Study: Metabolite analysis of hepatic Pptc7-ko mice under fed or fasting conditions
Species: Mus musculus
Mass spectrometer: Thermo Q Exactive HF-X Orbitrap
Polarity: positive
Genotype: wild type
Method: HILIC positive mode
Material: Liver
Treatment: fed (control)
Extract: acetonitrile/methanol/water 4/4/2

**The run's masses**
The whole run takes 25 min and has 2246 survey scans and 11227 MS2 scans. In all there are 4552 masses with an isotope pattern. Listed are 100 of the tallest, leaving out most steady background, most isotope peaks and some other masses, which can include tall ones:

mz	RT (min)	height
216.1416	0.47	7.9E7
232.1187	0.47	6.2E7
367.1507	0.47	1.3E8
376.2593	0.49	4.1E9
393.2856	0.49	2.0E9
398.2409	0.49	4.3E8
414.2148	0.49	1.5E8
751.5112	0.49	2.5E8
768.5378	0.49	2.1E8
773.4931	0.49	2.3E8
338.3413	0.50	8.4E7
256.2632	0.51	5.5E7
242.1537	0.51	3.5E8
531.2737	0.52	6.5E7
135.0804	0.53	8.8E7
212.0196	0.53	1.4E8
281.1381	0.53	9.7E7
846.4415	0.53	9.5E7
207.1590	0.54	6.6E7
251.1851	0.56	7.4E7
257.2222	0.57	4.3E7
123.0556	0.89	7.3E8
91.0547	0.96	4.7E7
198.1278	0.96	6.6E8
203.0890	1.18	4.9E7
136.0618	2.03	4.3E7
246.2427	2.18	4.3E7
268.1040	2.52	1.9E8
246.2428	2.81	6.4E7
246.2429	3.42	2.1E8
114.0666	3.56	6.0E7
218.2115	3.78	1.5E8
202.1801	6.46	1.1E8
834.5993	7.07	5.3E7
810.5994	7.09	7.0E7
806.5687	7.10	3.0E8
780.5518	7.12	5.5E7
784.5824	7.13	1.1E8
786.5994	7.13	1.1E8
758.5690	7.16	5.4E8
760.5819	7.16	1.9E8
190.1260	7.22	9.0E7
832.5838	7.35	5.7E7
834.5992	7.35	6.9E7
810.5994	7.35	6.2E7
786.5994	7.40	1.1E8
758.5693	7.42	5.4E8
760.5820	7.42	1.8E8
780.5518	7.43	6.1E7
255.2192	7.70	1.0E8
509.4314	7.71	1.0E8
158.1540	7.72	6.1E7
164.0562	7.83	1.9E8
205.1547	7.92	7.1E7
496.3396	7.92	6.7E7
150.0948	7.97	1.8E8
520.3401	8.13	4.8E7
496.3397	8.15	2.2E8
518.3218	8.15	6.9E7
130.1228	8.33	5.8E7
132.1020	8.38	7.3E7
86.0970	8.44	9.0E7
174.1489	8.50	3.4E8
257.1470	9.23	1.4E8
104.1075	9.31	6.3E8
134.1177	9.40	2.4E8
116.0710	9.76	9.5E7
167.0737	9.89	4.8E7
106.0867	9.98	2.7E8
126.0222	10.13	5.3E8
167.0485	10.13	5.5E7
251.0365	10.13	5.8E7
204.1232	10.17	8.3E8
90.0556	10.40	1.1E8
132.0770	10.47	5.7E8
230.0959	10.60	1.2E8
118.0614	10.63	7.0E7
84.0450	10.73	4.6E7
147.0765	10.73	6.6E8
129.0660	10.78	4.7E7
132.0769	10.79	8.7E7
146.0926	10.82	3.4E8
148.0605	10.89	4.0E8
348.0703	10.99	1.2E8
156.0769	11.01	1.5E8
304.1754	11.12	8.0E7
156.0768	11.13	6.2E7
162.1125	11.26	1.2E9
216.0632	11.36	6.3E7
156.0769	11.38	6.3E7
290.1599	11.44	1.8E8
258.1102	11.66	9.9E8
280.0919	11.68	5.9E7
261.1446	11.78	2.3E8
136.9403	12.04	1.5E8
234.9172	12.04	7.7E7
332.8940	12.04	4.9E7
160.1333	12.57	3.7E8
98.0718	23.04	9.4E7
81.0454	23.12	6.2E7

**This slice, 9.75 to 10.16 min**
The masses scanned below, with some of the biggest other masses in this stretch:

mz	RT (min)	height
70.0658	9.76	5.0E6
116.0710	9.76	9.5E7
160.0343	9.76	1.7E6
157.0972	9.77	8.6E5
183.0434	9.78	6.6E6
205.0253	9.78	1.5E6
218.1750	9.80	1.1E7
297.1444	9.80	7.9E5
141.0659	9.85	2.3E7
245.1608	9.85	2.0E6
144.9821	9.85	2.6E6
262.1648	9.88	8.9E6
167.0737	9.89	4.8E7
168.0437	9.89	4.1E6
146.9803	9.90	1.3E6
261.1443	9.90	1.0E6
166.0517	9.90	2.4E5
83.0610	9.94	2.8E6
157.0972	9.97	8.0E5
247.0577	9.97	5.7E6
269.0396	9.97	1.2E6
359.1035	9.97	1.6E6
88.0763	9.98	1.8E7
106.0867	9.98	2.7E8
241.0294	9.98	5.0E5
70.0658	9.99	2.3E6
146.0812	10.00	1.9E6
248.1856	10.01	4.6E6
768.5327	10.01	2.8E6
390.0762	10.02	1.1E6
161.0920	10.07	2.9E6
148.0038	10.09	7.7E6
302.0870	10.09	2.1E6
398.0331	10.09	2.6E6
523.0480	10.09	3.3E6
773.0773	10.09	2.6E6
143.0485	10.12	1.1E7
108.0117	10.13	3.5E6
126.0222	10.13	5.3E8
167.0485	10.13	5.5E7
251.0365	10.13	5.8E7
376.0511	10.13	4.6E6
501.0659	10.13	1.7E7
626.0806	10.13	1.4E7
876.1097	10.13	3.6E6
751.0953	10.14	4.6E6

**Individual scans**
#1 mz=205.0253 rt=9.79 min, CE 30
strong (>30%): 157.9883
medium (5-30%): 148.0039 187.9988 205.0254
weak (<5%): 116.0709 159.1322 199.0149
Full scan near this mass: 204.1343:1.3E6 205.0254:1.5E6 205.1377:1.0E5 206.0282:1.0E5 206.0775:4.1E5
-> Tentatively 2-[(2-aminoacetyl)amino]ethanesulfonic acid, NCC(=O)NCCS(=O)(=O)O (C4H10N2O4S, [M+Na]+). (p = 0.70).
Structure candidates for C4H10N2O4S [M+Na]+, most likely first:
- 2-[(2-aminoacetyl)amino]ethanesulfonic acid, NCC(=O)NCCS(=O)(=O)O, p=0.70
- none of these, p=0.30
Peak assignments:
- m/z 148.0039 C2H7NNaO3S+ (C2H3NO lost)
- m/z 157.9883 C3H5NNaO3S+ (CH5NO lost)
- m/z 187.9988 C4H7NNaO4S+ (NH3 lost)
- m/z 205.0254 C4H10N2NaO4S+ precursor

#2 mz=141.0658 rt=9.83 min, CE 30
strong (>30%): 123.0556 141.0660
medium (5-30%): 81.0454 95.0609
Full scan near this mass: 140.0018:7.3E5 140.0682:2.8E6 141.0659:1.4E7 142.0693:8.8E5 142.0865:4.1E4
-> Tentatively imidazole propionate, O=C(O)CCc1c[nH]cn1 (C6H8N2O2, [M+H]+). (p = 0.53). Likely class: Azoles.
Structure candidates for C6H8N2O2 [M+H]+, most likely first:
- imidazole propionate, O=C(O)CCc1c[nH]cn1, p=0.53
- 2-(1,2-dihydropyrazin-2-yl)acetic acid, O=C(O)CC1C=NC=CN1, p=0.05
- none of these, p=0.42
Peak assignments:
- m/z 81.0454 C4H5N2+ (C2H4O2 lost)
- m/z 95.0609 C5H7N2+ (CH2O2 lost)
- m/z 123.0556 C6H7N2O+ (H2O lost)
- m/z 141.0660 C6H9N2O2+ precursor

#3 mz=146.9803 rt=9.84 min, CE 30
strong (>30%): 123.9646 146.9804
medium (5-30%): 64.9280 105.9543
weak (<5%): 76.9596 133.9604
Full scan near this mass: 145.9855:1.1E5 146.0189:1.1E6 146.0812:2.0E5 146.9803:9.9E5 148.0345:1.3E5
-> Likely magnesium adduct ion: MgC2H4N2O2Cl+. (p = 0.69)

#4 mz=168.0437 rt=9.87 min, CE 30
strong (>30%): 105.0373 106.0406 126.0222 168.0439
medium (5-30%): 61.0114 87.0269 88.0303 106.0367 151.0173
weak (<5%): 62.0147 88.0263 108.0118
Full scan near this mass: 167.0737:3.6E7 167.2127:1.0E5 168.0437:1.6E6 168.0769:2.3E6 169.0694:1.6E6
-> Ion formula C3H10N3O3S+; adduct and structure open. The spectrum may be mixed.

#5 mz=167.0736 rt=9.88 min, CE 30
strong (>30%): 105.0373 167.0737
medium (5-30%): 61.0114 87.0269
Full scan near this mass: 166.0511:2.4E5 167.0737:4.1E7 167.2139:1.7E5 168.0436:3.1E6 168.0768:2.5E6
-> [M+H]+ of C6H14O3S, probably 2-[2-(2-hydroxyethylsulfanyl)ethoxy]ethanol, OCCOCCSCCO. (p = 0.71).
Structure candidates for C6H14O3S [M+H]+, most likely first:
- 2-[2-(2-hydroxyethylsulfanyl)ethoxy]ethanol, OCCOCCSCCO, p=0.71
- none of these, p=0.29
Peak assignments:
- m/z 61.0114 C2H5S+
- m/z 87.0269 C4H7S+
- m/z 105.0373 C4H9OS+ (piece *CCSCCO)
- m/z 167.0737 C6H15O3S+ precursor

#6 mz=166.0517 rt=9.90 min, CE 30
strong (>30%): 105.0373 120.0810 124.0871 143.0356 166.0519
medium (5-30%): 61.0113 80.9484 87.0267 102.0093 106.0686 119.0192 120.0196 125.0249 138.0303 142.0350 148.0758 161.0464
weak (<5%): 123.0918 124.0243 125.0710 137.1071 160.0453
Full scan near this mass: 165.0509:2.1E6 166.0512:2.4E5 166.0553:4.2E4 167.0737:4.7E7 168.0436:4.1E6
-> No confident formula. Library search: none.

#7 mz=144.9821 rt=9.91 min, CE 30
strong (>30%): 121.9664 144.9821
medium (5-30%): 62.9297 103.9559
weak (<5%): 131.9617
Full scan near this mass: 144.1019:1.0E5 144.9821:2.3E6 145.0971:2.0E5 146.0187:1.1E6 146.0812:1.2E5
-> Reads as inorganic or metal-containing ion. (p = 0.80)

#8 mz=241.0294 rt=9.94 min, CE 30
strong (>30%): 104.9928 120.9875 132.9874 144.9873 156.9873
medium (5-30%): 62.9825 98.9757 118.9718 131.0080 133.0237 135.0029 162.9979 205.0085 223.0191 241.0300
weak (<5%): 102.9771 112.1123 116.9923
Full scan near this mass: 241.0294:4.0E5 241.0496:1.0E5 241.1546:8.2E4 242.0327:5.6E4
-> Neutral losses: H2O to 223.0191, 2 H2O to 205.0085. Candidate ion formulas, none certain: C7H14O5PS+, score 0.19. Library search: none.

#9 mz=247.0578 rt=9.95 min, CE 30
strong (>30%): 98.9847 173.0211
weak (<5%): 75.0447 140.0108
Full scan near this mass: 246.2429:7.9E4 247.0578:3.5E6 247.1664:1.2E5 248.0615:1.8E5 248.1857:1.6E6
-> [M+H]+ of C6H15O8P, probably glycero-3-phospho-(1'-glycerol), O=P(O)(OCC(O)CO)OCC(O)CO. (p = 0.72).
Structure candidates for C6H15O8P [M+H]+, most likely first:
- glycero-3-phospho-(1'-glycerol), O=P(O)(OCC(O)CO)OCC(O)CO, p=0.72
- O=P(O)(OCC(O)CO)OC(CO)CO, p=0.04
- none of these, p=0.24
Peak assignments:
- m/z 98.9847 H4O4P+
- m/z 173.0211 C3H10O6P+ (C3H6O2 lost)

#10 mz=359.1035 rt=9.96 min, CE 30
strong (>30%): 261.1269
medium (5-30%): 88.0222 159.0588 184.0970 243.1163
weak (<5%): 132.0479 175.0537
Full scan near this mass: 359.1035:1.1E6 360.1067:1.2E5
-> [M+H]+ of C11H23N2O7PS, probably Phosphopantetheine, CC(C)(COP(=O)(O)O)C(O)C(=O)NCCC(=O)NCCS. (p = 0.80). Likely class: Organic phosphoric acids and derivatives.
Structure candidates for C11H23N2O7PS [M+H]+, most likely first:
- Phosphopantetheine, CC(C)(COP(=O)(O)O)C(O)C(=O)NCCC(=O)NCCS, p=0.80
- none of these, p=0.20
Peak assignments:
- m/z 88.0222 C3H6NS+
- m/z 132.0479 C5H10NOS+ (piece *CCC(=O)NCCS)
- m/z 159.0588 C6H11N2OS+
- m/z 175.0537 C6H11N2O2S+ (piece *C(=O)NCCC(=O)NCCS)
- m/z 184.0970 C9H14NO3+
- m/z 261.1269 C11H21N2O3S+ (piece *CC(C)(C)C(O)C(=O)NCCC(=O)NCCS)

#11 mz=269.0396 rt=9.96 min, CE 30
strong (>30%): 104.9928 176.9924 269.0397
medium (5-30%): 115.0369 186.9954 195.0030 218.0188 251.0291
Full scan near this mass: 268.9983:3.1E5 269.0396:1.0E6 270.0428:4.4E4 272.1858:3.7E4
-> Elutes with scan 9, and together they fit one molecule, C6H15O8P, as [M+H]+ there and [M+Na]+ here. So this ion is probably C6H15NaO8P+.
Peak assignments:
- m/z 115.0369 C3H8NaO3+
- m/z 176.9924 C3H7NaO5P+ (C3H8O3 lost)
- m/z 195.0030 C3H9NaO6P+ (C3H6O2 lost)
- m/z 251.0291 C6H13NaO7P+ (H2O lost)
- m/z 269.0397 C6H15NaO8P+ precursor

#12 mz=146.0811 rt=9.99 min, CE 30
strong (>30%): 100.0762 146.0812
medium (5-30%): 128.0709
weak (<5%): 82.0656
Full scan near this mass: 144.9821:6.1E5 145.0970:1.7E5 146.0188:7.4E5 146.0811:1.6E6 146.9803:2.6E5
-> Likely formula C6H11NO3 ([M+H]+, ion C6H12NO3+). (p = 0.97). Likely class: Carboxylic acids and derivatives.
Structure candidates for C6H11NO3 [M+H]+, most likely first:
- CN1CC(O)CC1C(=O)O, p=0.30
- O=C(O)C1CCC(O)CN1, p=0.09
- none of these, p=0.61
Peak assignments:
- m/z 100.0762 C5H10NO+ (CH2O2 lost)
- m/z 128.0709 C6H10NO2+ (H2O lost)
- m/z 146.0812 C6H12NO3+ precursor

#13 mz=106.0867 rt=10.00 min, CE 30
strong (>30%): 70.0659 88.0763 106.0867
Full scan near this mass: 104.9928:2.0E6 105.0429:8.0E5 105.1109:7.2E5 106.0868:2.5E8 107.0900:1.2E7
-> Tentatively Diethanolamine, OCCNCCO (C4H11NO2, [M+H]+). (p = 0.62). Likely class: Organonitrogen compounds.
Structure candidates for C4H11NO2 [M+H]+, most likely first:
- Diethanolamine, OCCNCCO, p=0.62
- none of these, p=0.38
Peak assignments:
- m/z 70.0659 C4H8N+ (2 H2O lost)
- m/z 88.0763 C4H10NO+ (H2O lost)
- m/z 106.0867 C4H12NO2+ precursor

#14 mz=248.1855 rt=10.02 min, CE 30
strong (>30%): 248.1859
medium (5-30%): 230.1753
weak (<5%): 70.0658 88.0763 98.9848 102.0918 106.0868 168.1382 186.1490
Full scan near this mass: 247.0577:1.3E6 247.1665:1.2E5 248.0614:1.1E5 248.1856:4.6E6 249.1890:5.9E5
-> Likely formula C12H25NO4 ([M+H]+, ion C12H26NO4+). (p = 0.83).
Structure candidates for C12H25NO4 [M+H]+, most likely first:
- 8-[bis(2-hydroxyethyl)amino]octanoic acid, O=C(O)CCCCCCCN(CCO)CCO (in silico), p=0.19
- none of these, p=0.81
Peak assignments:
- m/z 88.0763 C4H10NO+
- m/z 102.0918 C5H12NO+
- m/z 106.0868 C4H12NO2+
- m/z 168.1382 C10H18NO+
- m/z 186.1490 C10H20NO2+ (C2H6O2 lost)
- m/z 230.1753 C12H24NO3+ (H2O lost)
- m/z 248.1859 C12H26NO4+ precursor

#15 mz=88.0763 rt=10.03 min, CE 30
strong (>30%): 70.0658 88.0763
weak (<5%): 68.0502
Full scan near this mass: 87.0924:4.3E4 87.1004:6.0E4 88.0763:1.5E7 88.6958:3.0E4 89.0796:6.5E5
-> Appears at about the same time as scan 13, and the two masses fit one molecule, C4H11NO2, as [M+H]+ there and [M+H-H2O]+ here. That would make the ion C4H10NO+.
Structure candidates, most likely first:
- Diethanolamine, OCCNCCO as [M+H-H2O]+, p=0.28
- 1,2-dimethylaziridin-2-ol, CN1CC1(C)O as [M+H]+, p=0.05
- 2-(1-Aziridinyl)ethanol, OCCN1CC1 as [M+H]+, p=0.04
- none of these, p=0.63
Peak assignments:
- m/z 70.0658 C4H8N+ (H2O lost)
- m/z 88.0763 C4H10NO+ precursor

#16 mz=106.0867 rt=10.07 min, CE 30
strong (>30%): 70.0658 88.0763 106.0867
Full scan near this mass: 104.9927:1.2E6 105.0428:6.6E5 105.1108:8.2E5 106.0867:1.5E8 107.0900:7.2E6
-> Tentatively Diethanolamine, OCCNCCO (C4H11NO2, [M+H]+). (p = 0.62). Likely class: Organonitrogen compounds.
Structure candidates for C4H11NO2 [M+H]+, most likely first:
- Diethanolamine, OCCNCCO, p=0.62
- none of these, p=0.38
Peak assignments:
- m/z 70.0658 C4H8N+ (2 H2O lost)
- m/z 88.0763 C4H10NO+ (H2O lost)
- m/z 106.0867 C4H12NO2+ precursor

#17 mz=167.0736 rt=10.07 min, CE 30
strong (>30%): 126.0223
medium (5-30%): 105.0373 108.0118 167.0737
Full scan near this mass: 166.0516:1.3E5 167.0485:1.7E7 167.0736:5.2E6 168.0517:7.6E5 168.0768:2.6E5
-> Ion formula C6H15O3S+; adduct and structure open. A better scan would help confirm this. Much of the strong signal is not assigned to this ion. The spectrum may be mixed.

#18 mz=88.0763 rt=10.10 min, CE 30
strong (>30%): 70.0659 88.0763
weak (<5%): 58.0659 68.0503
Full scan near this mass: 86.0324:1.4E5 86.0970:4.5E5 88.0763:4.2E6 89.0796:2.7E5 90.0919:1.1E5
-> Elutes with scan 13, and together they fit one molecule, C4H11NO2, as [M+H]+ there and [M+H-H2O]+ here. The ion is then C4H10NO+.
Structure candidates, most likely first:
- Diethanolamine, OCCNCCO as [M+H-H2O]+, p=0.28
- 1,2-dimethylaziridin-2-ol, CN1CC1(C)O as [M+H]+, p=0.05
- 2-(1-Aziridinyl)ethanol, OCCN1CC1 as [M+H]+, p=0.04
- none of these, p=0.63
Peak assignments:
- m/z 70.0659 C4H8N+ (H2O lost)
- m/z 88.0763 C4H10NO+ precursor

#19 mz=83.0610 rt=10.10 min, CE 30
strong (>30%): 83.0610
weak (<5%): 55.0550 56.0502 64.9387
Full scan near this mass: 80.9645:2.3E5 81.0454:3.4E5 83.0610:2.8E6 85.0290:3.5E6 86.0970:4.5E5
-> Likely formula C4H6N2 ([M+H]+, ion C4H7N2+). (p = 0.84).
Structure candidates for C4H6N2 [M+H]+, most likely first:
- Fomepizole, Cc1cn[nH]c1, p=0.21
- 1-Methylimidazole, Cn1ccnc1, p=0.07
- 2-Methylimidazole, Cc1ncc[nH]1, p=0.07
- 4-methylimidazole, Cc1cnc[nH]1, p=0.06
- N-methylpyrazole, Cn1cccn1, p=0.04
- none of these, p=0.55
Peak assignments:
- m/z 56.0502 C3H6N+ (HCN lost)
- m/z 83.0610 C4H7N2+ precursor

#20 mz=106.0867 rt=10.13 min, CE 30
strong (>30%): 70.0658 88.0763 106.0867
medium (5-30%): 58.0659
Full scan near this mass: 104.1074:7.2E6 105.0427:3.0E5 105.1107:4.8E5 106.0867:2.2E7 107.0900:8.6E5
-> [M+H]+ of C4H11NO2; probably Diethanolamine, OCCNCCO or a near isomer. (p = 0.87). Likely class: Organonitrogen compounds.
Structure candidates for C4H11NO2 [M+H]+, most likely first:
- Diethanolamine, OCCNCCO, p=0.46
- none of these, p=0.54
Peak assignments:
- m/z 58.0659 C3H8N+ (CH4O2 lost)
- m/z 70.0658 C4H8N+ (2 H2O lost)
- m/z 88.0763 C4H10NO+ (H2O lost)
- m/z 106.0867 C4H12NO2+ precursor

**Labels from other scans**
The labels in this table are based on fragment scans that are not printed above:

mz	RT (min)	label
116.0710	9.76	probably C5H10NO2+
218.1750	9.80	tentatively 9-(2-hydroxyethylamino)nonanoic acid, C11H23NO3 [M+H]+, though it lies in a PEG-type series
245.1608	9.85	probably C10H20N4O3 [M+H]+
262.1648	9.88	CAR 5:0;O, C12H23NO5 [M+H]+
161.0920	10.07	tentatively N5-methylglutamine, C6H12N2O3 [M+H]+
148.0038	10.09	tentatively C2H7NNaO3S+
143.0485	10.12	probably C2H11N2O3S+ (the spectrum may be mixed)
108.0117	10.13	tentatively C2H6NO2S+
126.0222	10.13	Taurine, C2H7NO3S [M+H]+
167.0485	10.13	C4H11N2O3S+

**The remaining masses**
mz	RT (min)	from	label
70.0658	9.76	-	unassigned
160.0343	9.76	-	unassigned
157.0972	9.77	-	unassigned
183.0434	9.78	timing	probably [M+H]+ of the molecule that gives 205.0253 (tentatively 2-[(2-aminoacetyl)amino]ethanesulfonic acid)
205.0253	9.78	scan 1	tentatively 2-[(2-aminoacetyl)amino]ethanesulfonic acid, C4H10N2O4S [M+Na]+
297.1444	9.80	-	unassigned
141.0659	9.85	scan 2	tentatively imidazole propionate, C6H8N2O2 [M+H]+
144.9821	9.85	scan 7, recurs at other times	probably an inorganic or metal-containing ion (perhaps background, or a peak's tail)
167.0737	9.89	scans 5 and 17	likely 2-[2-(2-hydroxyethylsulfanyl)ethoxy]ethanol, C6H14O3S [M+H]+, usually a lab contaminant
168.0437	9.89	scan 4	probably C3H10N3O3S+ (the spectrum may be mixed)
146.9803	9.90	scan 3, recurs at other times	probably a magnesium adduct ion (perhaps background, or a peak's tail)
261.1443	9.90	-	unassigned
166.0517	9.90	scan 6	unassigned
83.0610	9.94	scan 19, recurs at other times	probably C4H6N2 [M+H]+ (perhaps background, or a peak's tail)
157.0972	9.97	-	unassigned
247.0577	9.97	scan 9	likely glycero-3-phospho-(1'-glycerol), C6H15O8P [M+H]+
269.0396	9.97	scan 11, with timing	probably [M+Na]+ of the molecule that gives 247.0577 (likely glycero-3-phospho-(1'-glycerol))
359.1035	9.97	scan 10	likely Phosphopantetheine, C11H23N2O7PS [M+H]+
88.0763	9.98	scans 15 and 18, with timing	probably [M+H-H2O]+ of the molecule that gives 106.0867 (likely Diethanolamine or an isomer), usually a lab contaminant
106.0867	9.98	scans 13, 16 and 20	likely Diethanolamine or an isomer, C4H11NO2 [M+H]+, usually a lab contaminant
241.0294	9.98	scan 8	unassigned
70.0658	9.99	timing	probably [M+H-2H2O]+ of the molecule that gives 106.0867 (likely Diethanolamine or an isomer), usually a lab contaminant
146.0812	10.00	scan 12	probably C6H11NO3 [M+H]+
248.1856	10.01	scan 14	probably C12H25NO4 [M+H]+
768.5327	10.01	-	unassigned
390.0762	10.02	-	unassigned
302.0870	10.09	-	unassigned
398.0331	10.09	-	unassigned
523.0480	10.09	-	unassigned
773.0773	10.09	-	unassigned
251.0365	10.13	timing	probably [2M+H]+ of the molecule that gives 126.0222 (Taurine)
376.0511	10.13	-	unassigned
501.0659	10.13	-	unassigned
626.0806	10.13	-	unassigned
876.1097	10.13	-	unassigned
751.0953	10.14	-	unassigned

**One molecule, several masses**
- At 9.78 min, 2 masses probably come from one molecule, tentatively 2-[(2-aminoacetyl)amino]ethanesulfonic acid (C4H10N2O4S): 205.0253 [M+Na]+ and 183.0434 [M+H]+.
- At 9.97 min, 2 masses probably come from one molecule, likely glycero-3-phospho-(1'-glycerol) (C6H15O8P): 247.0577 [M+H]+ and 269.0396 [M+Na]+.
- At 9.98 min, 3 masses probably come from one molecule, likely Diethanolamine or an isomer (C4H11NO2), usually a lab contaminant: 106.0867 [M+H]+, 88.0763 [M+H-H2O]+ and 70.0658 [M+H-2H2O]+.
- At 10.13 min, 2 masses probably come from one molecule, Taurine (C2H7NO3S): 126.0222 [M+H]+ and 251.0365 [2M+H]+.